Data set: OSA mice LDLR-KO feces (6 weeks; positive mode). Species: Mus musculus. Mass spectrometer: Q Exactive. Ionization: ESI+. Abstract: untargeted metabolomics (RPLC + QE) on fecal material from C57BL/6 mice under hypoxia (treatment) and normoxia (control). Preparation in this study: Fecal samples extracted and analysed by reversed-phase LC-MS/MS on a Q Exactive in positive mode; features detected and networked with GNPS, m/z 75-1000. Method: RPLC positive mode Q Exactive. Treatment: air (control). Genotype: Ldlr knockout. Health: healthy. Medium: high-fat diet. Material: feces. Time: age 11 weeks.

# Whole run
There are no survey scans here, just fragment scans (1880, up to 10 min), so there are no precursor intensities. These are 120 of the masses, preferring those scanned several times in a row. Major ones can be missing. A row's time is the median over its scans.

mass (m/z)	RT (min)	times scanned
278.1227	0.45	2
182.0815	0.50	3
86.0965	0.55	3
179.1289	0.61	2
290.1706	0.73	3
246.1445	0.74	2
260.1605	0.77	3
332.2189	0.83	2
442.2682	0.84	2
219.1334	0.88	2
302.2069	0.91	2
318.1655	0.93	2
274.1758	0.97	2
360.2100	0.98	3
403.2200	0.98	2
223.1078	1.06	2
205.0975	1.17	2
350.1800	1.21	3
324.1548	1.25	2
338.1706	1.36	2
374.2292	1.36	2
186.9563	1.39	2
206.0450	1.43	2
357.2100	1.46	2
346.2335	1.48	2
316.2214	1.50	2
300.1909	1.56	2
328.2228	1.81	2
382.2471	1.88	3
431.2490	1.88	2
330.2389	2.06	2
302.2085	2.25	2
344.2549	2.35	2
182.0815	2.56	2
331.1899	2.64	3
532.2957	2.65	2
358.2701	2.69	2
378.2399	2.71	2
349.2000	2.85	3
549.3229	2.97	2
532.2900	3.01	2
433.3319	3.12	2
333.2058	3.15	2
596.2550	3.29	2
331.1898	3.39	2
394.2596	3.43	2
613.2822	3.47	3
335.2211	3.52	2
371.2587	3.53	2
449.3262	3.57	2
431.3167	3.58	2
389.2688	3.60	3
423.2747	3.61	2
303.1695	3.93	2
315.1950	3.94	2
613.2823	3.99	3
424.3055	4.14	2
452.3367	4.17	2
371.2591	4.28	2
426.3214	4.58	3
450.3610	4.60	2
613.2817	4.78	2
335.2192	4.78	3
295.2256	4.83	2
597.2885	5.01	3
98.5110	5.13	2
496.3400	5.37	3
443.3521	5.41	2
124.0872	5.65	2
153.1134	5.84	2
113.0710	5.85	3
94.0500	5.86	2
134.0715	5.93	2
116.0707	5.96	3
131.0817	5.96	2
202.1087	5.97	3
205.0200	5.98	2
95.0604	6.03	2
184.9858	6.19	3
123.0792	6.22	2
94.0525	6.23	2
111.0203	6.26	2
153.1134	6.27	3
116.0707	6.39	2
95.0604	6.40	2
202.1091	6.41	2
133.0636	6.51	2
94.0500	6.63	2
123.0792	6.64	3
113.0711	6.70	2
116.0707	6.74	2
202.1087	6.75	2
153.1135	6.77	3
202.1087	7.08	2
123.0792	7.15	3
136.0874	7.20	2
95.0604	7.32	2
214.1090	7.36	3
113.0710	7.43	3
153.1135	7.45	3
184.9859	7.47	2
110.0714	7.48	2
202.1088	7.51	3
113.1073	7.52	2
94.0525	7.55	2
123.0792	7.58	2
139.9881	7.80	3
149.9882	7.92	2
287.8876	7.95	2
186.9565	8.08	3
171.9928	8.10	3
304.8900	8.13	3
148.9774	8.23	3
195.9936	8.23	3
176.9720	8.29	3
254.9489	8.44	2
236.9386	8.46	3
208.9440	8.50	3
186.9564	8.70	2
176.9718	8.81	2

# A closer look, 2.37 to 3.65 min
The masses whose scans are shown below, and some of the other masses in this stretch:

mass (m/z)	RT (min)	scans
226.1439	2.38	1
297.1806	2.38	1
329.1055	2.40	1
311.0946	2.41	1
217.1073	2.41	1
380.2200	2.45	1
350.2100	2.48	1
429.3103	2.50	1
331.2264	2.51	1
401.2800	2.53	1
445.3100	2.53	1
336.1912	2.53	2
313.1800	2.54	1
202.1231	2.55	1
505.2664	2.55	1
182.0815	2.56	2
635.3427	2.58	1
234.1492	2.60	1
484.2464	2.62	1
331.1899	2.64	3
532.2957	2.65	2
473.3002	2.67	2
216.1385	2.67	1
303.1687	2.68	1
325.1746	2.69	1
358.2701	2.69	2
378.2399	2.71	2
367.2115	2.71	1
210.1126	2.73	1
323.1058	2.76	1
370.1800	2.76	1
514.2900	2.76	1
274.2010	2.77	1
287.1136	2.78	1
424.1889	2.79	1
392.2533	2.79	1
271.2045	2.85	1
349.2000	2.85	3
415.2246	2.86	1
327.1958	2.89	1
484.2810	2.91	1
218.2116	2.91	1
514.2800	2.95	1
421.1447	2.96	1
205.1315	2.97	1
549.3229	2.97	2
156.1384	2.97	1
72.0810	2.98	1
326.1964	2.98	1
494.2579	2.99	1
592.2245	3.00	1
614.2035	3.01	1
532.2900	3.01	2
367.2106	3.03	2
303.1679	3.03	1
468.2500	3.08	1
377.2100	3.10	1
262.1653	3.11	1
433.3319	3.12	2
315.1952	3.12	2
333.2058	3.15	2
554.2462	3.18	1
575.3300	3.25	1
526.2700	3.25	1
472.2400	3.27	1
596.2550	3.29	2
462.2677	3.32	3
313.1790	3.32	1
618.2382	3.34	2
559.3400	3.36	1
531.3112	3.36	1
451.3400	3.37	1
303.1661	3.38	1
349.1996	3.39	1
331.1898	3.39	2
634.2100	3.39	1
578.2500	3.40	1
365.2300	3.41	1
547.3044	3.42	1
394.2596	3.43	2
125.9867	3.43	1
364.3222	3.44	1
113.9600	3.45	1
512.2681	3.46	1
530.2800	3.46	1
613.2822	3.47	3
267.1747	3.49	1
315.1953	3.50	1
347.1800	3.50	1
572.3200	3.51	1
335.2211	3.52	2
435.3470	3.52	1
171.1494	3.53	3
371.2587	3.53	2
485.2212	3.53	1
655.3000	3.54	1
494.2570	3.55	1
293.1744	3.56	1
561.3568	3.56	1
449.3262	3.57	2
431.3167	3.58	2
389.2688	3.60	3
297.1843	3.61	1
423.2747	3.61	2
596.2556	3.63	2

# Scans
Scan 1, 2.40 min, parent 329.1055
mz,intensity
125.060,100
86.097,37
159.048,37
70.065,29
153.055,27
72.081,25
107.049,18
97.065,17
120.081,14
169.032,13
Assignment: Low-mass fragments fit 120.081 C8H10N+, 86.097 C5H12N+, 72.081 C4H10N+, 70.065 C4H8N+.

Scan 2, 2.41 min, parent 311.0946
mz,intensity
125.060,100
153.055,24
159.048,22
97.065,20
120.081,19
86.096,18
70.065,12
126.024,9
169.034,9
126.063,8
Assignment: Low-mass fragments fit 120.081 C8H10N+, 86.096 C5H12N+, 70.065 C4H8N+.

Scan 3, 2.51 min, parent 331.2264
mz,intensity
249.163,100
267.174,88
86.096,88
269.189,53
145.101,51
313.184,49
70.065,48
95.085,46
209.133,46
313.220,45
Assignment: Low-mass fragments fit 145.101 C11H13+, 95.085 C7H11+, 86.096 C5H12N+, 70.065 C4H8N+.

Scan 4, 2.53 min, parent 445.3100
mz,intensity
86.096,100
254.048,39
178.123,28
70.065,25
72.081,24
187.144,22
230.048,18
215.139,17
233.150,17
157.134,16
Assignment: Low-mass fragments fit 86.096 C5H12N+, 72.081 C4H10N+, 70.065 C4H8N+.

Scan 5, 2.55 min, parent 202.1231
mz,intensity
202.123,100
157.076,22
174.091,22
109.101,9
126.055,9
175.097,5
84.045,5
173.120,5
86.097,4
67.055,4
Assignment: Best ion formula, uncertain: C13H16NO+. This spectrum alone may not be enough to confirm it. Estimated probability 0.73.
Fragment ions:
67.055 C5H7+ loss of C8H9NO
84.045 C4H6NO+ loss of C9H10
86.097 C5H12N+ loss of C8H4O
109.101 C8H13+ loss of C5H3NO
173.120 C12H15N+•
174.091 C11H12NO+ loss of C2H4
202.123 C13H16NO+ precursor

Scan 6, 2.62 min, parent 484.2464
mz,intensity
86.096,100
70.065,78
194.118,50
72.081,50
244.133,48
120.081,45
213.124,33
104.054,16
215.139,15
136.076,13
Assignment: Low-mass fragments fit 120.081 C8H10N+, 86.096 C5H12N+, 72.081 C4H10N+, 70.065 C4H8N+.

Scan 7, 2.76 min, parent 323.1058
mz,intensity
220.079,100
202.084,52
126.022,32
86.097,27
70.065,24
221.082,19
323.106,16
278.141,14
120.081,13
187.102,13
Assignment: Low-mass fragments fit 120.081 C8H10N+, 86.097 C5H12N+, 70.065 C4H8N+.

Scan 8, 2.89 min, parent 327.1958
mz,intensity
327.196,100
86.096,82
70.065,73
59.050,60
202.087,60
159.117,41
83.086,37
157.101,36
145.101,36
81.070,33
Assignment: Low-mass fragments fit 159.117 C12H15+, 157.101 C12H13+, 145.101 C11H13+, 86.096 C5H12N+, 83.086 C6H11+, 81.070 C6H9+, 70.065 C4H8N+, 59.050 C3H7O+.

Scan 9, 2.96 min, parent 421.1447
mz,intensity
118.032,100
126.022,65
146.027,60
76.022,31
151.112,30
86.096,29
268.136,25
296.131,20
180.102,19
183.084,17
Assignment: Low-mass fragments fit 86.096 C5H12N+.

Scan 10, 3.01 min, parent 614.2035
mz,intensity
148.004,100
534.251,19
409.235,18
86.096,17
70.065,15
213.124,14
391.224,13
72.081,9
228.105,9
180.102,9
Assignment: Likely formula C26H41NO10S2 ([M+Na]+, ion C26H41NNaO10S2+). Estimated probability 0.82. Likely class: Steroids and steroid derivatives. Another ion of the same compound would help confirm this.
Fragment ions:
70.065 C4H8N+
72.081 C4H10N+
86.096 C5H12N+
180.102 C10H14NO2+
228.105 C11H18NO2S+
409.235 C24H34NaO4+
534.251 C26H41NNaO7S+ loss of SO3

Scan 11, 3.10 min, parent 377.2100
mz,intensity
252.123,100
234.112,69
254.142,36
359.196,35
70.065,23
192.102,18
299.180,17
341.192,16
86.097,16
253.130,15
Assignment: Low-mass fragments fit 86.097 C5H12N+, 70.065 C4H8N+.

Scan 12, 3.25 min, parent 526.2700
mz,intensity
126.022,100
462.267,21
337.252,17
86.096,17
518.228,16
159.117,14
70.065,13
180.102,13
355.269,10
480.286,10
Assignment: Low-mass fragments fit 159.117 C12H15+, 86.096 C5H12N+, 70.065 C4H8N+.

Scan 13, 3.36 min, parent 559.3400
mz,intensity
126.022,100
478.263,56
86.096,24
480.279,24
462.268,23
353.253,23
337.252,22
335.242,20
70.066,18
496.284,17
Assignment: Low-mass fragments fit 86.096 C5H12N+, 70.066 C4H8N+.

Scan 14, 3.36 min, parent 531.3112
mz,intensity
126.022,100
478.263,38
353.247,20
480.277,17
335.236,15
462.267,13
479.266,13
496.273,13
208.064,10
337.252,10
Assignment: Best ion formula, uncertain: C26H47N2O7S+. Estimated probability 0.67. Likely class: Steroids and steroid derivatives.
Candidates for C26H43NO7S [M+NH4]+, with the chance of each:
CC(CCC(=O)NCCS(=O)(=O)O)C1CCC2C3C(=O)C(O)C4CC(O)CCC4(C)C3CCC12C (in silico) (0.14)
other (0.86)
Fragment ions:
126.022 C2H8NO3S+
208.064 C7H14NO4S+
478.263 C26H40NO5S+ loss of 2 H2O + NH3
496.273 C26H42NO6S+ loss of H2O + NH3

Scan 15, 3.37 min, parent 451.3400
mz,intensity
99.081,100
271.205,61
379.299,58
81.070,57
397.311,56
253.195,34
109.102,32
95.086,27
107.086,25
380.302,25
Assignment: Low-mass fragments fit 107.086 C8H11+, 95.086 C7H11+, 81.070 C6H9+.

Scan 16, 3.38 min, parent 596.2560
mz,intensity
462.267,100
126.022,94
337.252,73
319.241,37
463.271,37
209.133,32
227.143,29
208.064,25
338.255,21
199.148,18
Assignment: [M+H]+ of C26H45NO10S2; a weak lead is 3-Sulfocholyltaurine, CC(CCC(=O)NCCS(=O)(=O)O)C1CCC2C3C(O)CC4CC(OS(=O)(=O)O)CCC4(C)C3CC(O)C12C or something close to it. Estimated probability 0.52.
Candidates for C26H45NO10S2 [M+H]+, with the chance of each:
3-Sulfocholyltaurine, CC(CCC(=O)NCCS(=O)(=O)O)C1CCC2C3C(O)CC4CC(OS(=O)(=O)O)CCC4(C)C3CC(O)C12C (0.40)
CC(CCC(=O)NCCS(=O)(=O)O)C1CCC2C3C(OS(=O)(=O)O)CC4CC(O)CCC4(C)C3CC(O)C12C (0.13)
CC(CCC(=O)NCCS(=O)(=O)O)C1CCC2C3C(OS(=O)(=O)O)C(O)C4CC(O)CCC4(C)C3CCC12C (0.06)
other (0.41)
Fragment ions:
126.022 C2H8NO3S+
199.148 C15H19+
208.064 C7H14NO4S+
209.133 C16H17+
227.143 C16H19O+
319.241 C24H31+
337.252 C24H33O+
462.267 C22H40NO9+ loss of C4H6OS2

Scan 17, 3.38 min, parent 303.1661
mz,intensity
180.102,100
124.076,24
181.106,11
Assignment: Formula candidates: C12H23N4O5+ 0.12.

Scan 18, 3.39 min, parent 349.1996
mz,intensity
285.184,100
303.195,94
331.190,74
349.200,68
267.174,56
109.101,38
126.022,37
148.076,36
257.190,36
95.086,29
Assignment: Likely formula C20H28O5 ([M+H]+, ion C20H29O5+). Estimated probability 0.96. Likely class: Prenol lipids.
Fragment ions:
95.086 C7H11+
109.101 C8H13+
257.190 C18H25O+ loss of C2H4O4
267.174 C19H23O+
285.184 C19H25O2+ loss of CH2O2 + H2O
303.195 C19H27O3+ loss of CH2O2
331.190 C20H27O4+ loss of H2O
349.200 C20H29O5+ precursor

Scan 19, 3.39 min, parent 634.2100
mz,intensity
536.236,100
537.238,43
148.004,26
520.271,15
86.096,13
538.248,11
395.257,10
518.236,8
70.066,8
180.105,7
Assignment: Neutral losses: H3PO4 to 536.236. Low-mass fragments fit 86.096 C5H12N+, 70.066 C4H8N+.

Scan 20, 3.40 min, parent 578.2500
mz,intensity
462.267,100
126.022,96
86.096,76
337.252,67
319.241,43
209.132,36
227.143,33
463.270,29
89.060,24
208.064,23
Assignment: [M+H-H2O]+ of C26H45NO10S2; a weak lead is 3-Sulfocholyltaurine, CC(CCC(=O)NCCS(=O)(=O)O)C1CCC2C3C(O)CC4CC(OS(=O)(=O)O)CCC4(C)C3CC(O)C12C or something close to it. Estimated probability 0.52. Likely class: Steroids and steroid derivatives.
Candidates, with the chance of each:
3-Sulfocholyltaurine, CC(CCC(=O)NCCS(=O)(=O)O)C1CCC2C3C(O)CC4CC(OS(=O)(=O)O)CCC4(C)C3CC(O)C12C as [M+H-H2O]+ (0.20)
CC(CCC(=O)NCCS(=O)(=O)O)C1CCC2C3C(OS(=O)(=O)O)CC4CC(O)CCC4(C)C3CC(O)C12C as [M+H-H2O]+ (0.07)
CC(CCC(=O)NCCS(=O)(=O)O)C1CCC2C3C(O)C=C4CC(OS(=O)(=O)O)CCC4(C)C3CCC12C as [M+H]+ (0.06)
other (0.67)
Fragment ions:
86.096 C5H12N+
89.060 C4H9O2+
126.022 C2H8NO3S+
208.064 C7H14NO4S+
209.132 C16H17+
227.143 C16H19O+
319.241 C24H31+
337.252 C24H33O+
462.267 C22H40NO9+ loss of C4H4S2

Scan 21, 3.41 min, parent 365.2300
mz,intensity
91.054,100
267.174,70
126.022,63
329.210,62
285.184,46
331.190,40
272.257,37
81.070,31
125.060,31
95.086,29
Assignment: Neutral losses: 2 H2O to 329.210. Low-mass fragments fit 95.086 C7H11+, 91.054 C7H7+, 81.070 C6H9+.

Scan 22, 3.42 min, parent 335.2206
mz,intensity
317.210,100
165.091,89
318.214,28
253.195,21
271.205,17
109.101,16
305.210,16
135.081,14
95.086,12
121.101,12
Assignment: Composition C20H31O4+; not identified further. Estimated probability 0.98.
Fragment ions:
95.086 C7H11+
109.101 C8H13+
121.101 C9H13+
135.081 C9H11O+
165.091 C10H13O2+ loss of C10H18O2
253.195 C19H25+
271.205 C19H27O+ loss of CH2O2 + H2O
305.210 C19H29O3+ loss of CH2O
317.210 C20H29O3+ loss of H2O

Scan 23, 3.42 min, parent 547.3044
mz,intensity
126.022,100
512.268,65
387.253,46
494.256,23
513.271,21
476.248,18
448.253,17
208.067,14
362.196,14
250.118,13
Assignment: Best ion formula, uncertain: C26H47N2O8S+. Another ion of the same compound would help confirm this. Estimated probability 0.62.
Fragment ions:
126.022 C2H8NO3S+
208.067 C10H12N2OS+•
387.253 C24H35O4+
448.253 C25H38NO4S+
476.248 C26H38NO5S+
494.256 C26H40NO6S+ loss of 2 H2O + NH3
512.268 C26H42NO7S+ loss of H2O + NH3

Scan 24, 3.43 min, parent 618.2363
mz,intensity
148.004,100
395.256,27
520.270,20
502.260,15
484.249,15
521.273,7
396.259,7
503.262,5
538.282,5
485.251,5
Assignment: Appears at about the same time as scan 16, and together they fit one molecule, C26H45NO10S2, as [M+H]+ there and [M+Na]+ here. [M+Na]+ of C26H45NO10S2; a weak lead is 3-Sulfocholyltaurine, CC(CCC(=O)NCCS(=O)(=O)O)C1CCC2C3C(O)CC4CC(OS(=O)(=O)O)CCC4(C)C3CC(O)C12C or something close to it. Estimated probability 0.52. Likely class: Steroids and steroid derivatives.
Candidates for C26H45NO10S2 [M+Na]+, with the chance of each:
3-Sulfocholyltaurine, CC(CCC(=O)NCCS(=O)(=O)O)C1CCC2C3C(O)CC4CC(OS(=O)(=O)O)CCC4(C)C3CC(O)C12C (0.14)
CC(CCC(=O)NCCS(=O)(=O)O)C1CCC2C3C(OS(=O)(=O)O)CC4CC(O)CCC4(C)C3CC(O)C12C (0.09)
CC(CCC(=O)NCCS(=O)(=O)O)C1CCC2C3C(OS(=O)(=O)O)C(O)C4CC(O)CCC4(C)C3CCC12C (0.07)
other (0.70)
Fragment ions:
520.270 C26H43NNaO6S+ loss of H2O4S
538.282 C26H45NNaO7S+ loss of SO3

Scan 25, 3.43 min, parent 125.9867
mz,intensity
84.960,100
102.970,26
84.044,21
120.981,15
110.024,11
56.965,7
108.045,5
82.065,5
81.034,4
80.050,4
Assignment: Probably not a sample metabolite as such: calcium adduct ion, CaC3H4NO2+. Estimated probability 0.65.

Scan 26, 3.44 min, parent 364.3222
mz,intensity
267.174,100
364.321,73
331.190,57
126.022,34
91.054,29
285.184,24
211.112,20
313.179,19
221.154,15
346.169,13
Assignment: Composition C23H42NO2+; not identified further. This scan alone may not settle the call. Much of the strong signal is not assigned to this ion.

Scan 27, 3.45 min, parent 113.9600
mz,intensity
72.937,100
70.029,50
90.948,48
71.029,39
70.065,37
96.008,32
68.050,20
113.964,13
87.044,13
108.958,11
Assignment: Not annotated.

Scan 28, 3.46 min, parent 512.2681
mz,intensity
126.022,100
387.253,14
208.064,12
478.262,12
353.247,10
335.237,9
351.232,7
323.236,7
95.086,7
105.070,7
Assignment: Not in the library, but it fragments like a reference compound (CC(CCC(=O)NCCS(=O)(=O)O)C1CCC2C3C=CC4CC(=O)CCC4(C)C3CC(O)C12C) offset by +15.9949 = +O. (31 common, 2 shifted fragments) Likely C26H41NO7S, observed as [M+H]+. The scaffold is a hypothesis.
Fragment ions:
95.086 C7H11+
105.070 C8H9+
126.022 C2H8NO3S+
208.064 C7H14NO4S+
335.237 C24H31O+
351.232 C24H31O2+
353.247 C24H33O2+

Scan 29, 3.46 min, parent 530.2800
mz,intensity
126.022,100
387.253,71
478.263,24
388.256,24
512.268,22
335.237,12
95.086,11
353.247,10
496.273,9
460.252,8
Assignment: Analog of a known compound (CC(CCC(=O)NCCS(=O)(=O)O)C1CCC2C3C=CC4CC(=O)CCC4(C)C3CC(O)C12C); mass difference +34.0055, +H2O2. 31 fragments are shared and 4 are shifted. That gives C26H43NO8S ([M+H]+). Reads as two hydroxyls across a double bond. The formula is firmer than the structure.
Fragment ions:
95.086 C7H11+
126.022 C2H8NO3S+
335.237 C24H31O+
353.247 C24H33O2+
387.253 C24H35O4+
512.268 C26H42NO7S+ loss of H2O

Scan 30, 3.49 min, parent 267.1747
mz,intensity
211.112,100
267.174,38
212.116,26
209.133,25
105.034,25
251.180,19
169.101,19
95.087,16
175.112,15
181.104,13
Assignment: Composition C19H23O+; not identified further. Estimated probability 0.99.
Fragment ions:
95.087 C7H11+ loss of C12H12O
105.034 C7H5O+ loss of C12H18
169.101 C13H13+ loss of C6H10O
175.112 C12H15O+ loss of C7H8
209.133 C16H17+ loss of C3H6O
211.112 C15H15O+ loss of C4H8
267.174 C19H23O+ precursor

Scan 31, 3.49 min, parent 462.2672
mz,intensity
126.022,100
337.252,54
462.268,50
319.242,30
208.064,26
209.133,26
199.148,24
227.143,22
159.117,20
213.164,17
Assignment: Best ion formula, uncertain: C26H40NO4S+. Estimated probability 0.64.
Fragment ions:
126.022 C2H8NO3S+
159.117 C12H15+
199.148 C15H19+
208.064 C7H14NO4S+
209.133 C16H17+
213.164 C16H21+
227.143 C16H19O+
319.242 C24H31+
337.252 C24H33O+ loss of C2H7NO3S
462.268 C26H40NO4S+ precursor

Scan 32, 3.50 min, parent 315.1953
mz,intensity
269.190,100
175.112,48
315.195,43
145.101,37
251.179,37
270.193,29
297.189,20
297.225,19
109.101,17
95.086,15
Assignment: Composition C20H27O3+; not identified further. Estimated probability 1.00.
Fragment ions:
95.086 C7H11+
109.101 C8H13+
145.101 C11H13+ loss of C9H14O3
175.112 C12H15O+ loss of C8H12O2
251.179 C19H23+ loss of CH2O2 + H2O
269.190 C19H25O+ loss of CH2O2
315.195 C20H27O3+ precursor

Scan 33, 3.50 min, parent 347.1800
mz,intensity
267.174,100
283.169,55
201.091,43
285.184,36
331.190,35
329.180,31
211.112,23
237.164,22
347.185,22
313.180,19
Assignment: Probably not a sample metabolite as such: calcium adduct ion, CaC15H33NO3S+. Estimated probability 0.54.

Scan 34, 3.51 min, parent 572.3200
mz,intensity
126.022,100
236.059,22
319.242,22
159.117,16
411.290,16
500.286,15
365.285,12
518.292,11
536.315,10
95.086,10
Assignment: Likely formula C29H49NO8S ([M+H]+, ion C29H50NO8S+). Estimated probability 0.74.
Fragment ions:
95.086 C7H11+
126.022 C2H8NO3S+
159.117 C12H15+
236.059 C8H14NO5S+
365.285 C26H37O+
411.290 C27H39O3+
500.286 C29H42NO4S+
518.292 C29H44NO5S+ loss of 3 H2O

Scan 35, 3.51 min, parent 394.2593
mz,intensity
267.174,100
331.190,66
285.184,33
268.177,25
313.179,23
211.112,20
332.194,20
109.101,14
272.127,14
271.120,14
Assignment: Composition C22H36NO5+; not identified further. Estimated probability 0.99. Likely class: Prenol lipids.
Fragment ions:
109.101 C8H13+
211.112 C15H15O+
267.174 C19H23O+
285.184 C19H25O2+
313.179 C20H25O3+
331.190 C20H27O4+

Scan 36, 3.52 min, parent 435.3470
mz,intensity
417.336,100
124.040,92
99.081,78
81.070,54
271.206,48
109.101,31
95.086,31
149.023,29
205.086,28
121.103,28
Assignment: Likely formula C27H46O4 ([M+H]+, ion C27H47O4+).

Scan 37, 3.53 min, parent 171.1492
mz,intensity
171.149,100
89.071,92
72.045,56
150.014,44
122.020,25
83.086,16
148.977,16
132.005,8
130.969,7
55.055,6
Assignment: Tentatively 3-Cyclohexyl-1,1-dimethylurea, CN(C)C(=O)NC1CCCCC1 (C9H18N2O, [M+H]+). Estimated probability 0.62.
Candidates for C9H18N2O [M+H]+, with the chance of each:
3-Cyclohexyl-1,1-dimethylurea, CN(C)C(=O)NC1CCCCC1 (0.62)
other (0.38)
Fragment ions:
55.055 C4H7+ loss of C5H12N2O
72.045 C3H6NO+ loss of C6H13N
83.086 C6H11+ loss of C3H8N2O
89.071 C3H9N2O+ loss of C6H10
171.149 C9H19N2O+ precursor

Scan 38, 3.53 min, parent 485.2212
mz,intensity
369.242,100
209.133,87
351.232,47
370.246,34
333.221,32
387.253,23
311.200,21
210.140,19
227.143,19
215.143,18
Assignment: Likely formula C24H36O8S ([M+H]+, ion C24H37O8S+). Estimated probability 0.87. Likely class: Steroids and steroid derivatives.
Fragment ions:
209.133 C16H17+
210.140 C16H18+•
215.143 C15H19O+
227.143 C16H19O+
311.200 C21H27O2+
387.253 C24H35O4+ loss of H2O4S

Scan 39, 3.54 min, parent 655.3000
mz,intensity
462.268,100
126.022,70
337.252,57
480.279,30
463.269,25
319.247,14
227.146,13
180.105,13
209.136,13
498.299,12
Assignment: No annotation.

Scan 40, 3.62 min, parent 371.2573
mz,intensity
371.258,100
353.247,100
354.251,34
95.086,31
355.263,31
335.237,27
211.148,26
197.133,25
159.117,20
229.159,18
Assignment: Likely formula C24H38O5 ([M+H-2H2O]+, ion C24H35O3+). Estimated probability 0.83. Likely class: Steroids and steroid derivatives.
Candidates for C24H38O5 [M+H-2H2O]+, with the chance of each:
CC(CCC(=O)O)C1CCC2C3C(=CC(O)C12C)C1(C)CCC(O)CC1CC3O (0.10)
other (0.90)
Fragment ions:
95.086 C7H11+
159.117 C12H15+
197.133 C15H17+ loss of C9H18O3
211.148 C16H19+ loss of C8H16O3
229.159 C16H21O+ loss of C8H14O2
335.237 C24H31O+ loss of 2 H2O
353.247 C24H33O2+ loss of H2O
371.258 C24H35O3+ precursor

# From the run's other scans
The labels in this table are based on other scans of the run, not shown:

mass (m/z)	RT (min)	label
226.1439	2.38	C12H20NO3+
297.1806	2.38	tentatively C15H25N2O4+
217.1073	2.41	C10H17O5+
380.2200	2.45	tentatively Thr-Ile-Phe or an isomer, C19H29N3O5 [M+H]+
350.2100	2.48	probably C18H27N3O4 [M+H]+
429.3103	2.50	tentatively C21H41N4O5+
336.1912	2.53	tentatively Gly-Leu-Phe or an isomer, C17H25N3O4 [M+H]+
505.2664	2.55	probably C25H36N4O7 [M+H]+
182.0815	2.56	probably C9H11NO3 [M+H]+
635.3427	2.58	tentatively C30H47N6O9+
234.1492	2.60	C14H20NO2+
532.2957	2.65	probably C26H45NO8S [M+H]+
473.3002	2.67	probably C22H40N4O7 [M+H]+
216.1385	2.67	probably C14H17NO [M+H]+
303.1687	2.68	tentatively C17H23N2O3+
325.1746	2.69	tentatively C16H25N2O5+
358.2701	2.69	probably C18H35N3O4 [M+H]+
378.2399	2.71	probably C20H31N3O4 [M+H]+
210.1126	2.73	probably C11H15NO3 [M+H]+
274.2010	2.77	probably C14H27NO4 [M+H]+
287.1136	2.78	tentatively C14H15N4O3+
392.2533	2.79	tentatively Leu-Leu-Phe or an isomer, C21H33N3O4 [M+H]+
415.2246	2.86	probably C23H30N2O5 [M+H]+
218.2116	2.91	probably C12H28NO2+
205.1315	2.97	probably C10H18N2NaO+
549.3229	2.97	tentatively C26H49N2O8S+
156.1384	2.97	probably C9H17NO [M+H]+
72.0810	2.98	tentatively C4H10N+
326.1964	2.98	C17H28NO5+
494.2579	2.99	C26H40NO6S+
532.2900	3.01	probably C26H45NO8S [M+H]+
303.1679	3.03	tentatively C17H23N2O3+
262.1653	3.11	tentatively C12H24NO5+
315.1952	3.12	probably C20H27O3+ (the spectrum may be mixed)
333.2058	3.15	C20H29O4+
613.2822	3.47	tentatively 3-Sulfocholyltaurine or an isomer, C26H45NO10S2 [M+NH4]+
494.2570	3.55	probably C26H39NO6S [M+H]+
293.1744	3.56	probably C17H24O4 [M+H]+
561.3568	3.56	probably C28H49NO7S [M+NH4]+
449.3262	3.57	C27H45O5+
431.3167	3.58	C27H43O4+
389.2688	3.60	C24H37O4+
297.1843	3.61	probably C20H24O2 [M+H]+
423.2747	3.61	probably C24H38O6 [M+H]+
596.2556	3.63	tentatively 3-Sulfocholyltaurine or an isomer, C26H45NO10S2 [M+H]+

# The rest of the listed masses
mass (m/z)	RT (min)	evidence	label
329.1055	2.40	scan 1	unlabelled
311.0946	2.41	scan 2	unlabelled
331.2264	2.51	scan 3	unlabelled
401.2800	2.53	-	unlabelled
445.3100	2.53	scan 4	unlabelled
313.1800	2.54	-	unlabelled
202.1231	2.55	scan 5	tentatively C13H16NO+
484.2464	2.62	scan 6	unlabelled
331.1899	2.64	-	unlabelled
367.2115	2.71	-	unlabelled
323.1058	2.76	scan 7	unlabelled
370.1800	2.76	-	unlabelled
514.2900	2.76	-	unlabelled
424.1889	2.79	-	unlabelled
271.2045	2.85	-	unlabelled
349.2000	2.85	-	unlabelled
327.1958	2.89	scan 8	unlabelled
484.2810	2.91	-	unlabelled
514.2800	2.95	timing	probably [M+H-H2O]+ of the molecule that gives 532.2900 (C26H45NO8S)
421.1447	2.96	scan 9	unlabelled
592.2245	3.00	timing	probably [M+H]+ of the molecule that gives 614.2035 (C26H41NO10S2)
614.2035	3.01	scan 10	probably C26H41NO10S2 [M+Na]+
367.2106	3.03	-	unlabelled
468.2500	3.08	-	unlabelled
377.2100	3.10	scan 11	unlabelled
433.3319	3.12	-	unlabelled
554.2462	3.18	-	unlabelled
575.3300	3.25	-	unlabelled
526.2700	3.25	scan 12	unlabelled
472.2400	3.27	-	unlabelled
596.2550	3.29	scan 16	tentatively 3-Sulfocholyltaurine or an isomer, C26H45NO10S2 [M+H]+
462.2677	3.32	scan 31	tentatively C26H40NO4S+
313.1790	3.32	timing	probably [M+H-2H2O]+ of the molecule that gives 349.1996 (C20H28O5)
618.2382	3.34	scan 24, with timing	probably [M+Na]+ of the molecule that gives 596.2550 (tentatively 3-Sulfocholyltaurine or an isomer)
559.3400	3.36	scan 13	unlabelled
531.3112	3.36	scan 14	tentatively C26H47N2O7S+
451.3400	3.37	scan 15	unlabelled
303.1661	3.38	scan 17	unlabelled
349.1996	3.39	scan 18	probably C20H28O5 [M+H]+
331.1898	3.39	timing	probably [M+H-H2O]+ of the molecule that gives 349.1996 (C20H28O5)
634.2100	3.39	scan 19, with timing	probably [M+K]+ of the molecule that gives 613.2822 (tentatively 3-Sulfocholyltaurine or an isomer)
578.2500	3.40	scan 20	tentatively 3-Sulfocholyltaurine or an isomer, C26H45NO10S2 [M+H-H2O]+
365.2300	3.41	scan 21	unlabelled
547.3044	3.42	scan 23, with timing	probably [M+NH4]+ of the molecule that gives 530.2800 (C26H43NO8S)
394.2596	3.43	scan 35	C22H36NO5+
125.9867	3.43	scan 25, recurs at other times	probably a calcium adduct ion (perhaps background, or a peak's tail)
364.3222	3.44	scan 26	probably C23H42NO2+ (the spectrum may be mixed)
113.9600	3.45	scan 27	unlabelled
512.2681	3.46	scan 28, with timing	probably [M+H-H2O]+ of the molecule that gives 530.2800 (C26H43NO8S)
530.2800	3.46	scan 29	probably C26H43NO8S [M+H]+
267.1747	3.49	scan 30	C19H23O+
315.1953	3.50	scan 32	C20H27O3+
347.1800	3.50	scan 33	probably a calcium adduct ion
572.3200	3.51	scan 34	probably C29H49NO8S [M+H]+
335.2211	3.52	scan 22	C20H31O4+
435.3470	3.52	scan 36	probably C27H46O4 [M+H]+
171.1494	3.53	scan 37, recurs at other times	tentatively 3-Cyclohexyl-1,1-dimethylurea, C9H18N2O [M+H]+ (perhaps background, or a peak's tail)
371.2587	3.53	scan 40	probably C24H38O5 [M+H-2H2O]+
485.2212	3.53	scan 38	probably C24H36O8S [M+H]+
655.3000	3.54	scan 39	unlabelled

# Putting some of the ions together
- At 3.01 min, 2 masses probably come from one molecule, C26H41NO10S2: 614.2035 [M+Na]+ and 592.2245 [M+H]+.
- At 3.01 min, 2 masses probably come from one molecule, C26H45NO8S: 532.2900 [M+H]+ and 514.2800 [M+H-H2O]+.
- At 3.29 min, 2 masses probably come from one molecule, tentatively 3-Sulfocholyltaurine or an isomer (C26H45NO10S2): 596.2550 [M+H]+ and 618.2382 [M+Na]+.
- At 3.39 min, 3 masses probably come from one molecule, C20H28O5: 349.1996 [M+H]+, 331.1898 [M+H-H2O]+ and 313.1790 [M+H-2H2O]+.
- At 3.46 min, 3 masses probably come from one molecule, C26H43NO8S: 530.2800 [M+H]+, 547.3044 [M+NH4]+ and 512.2681 [M+H-H2O]+.
- At 3.47 min, 2 masses probably come from one molecule, tentatively 3-Sulfocholyltaurine or an isomer (C26H45NO10S2): 613.2822 [M+NH4]+ and 634.2100 [M+K]+.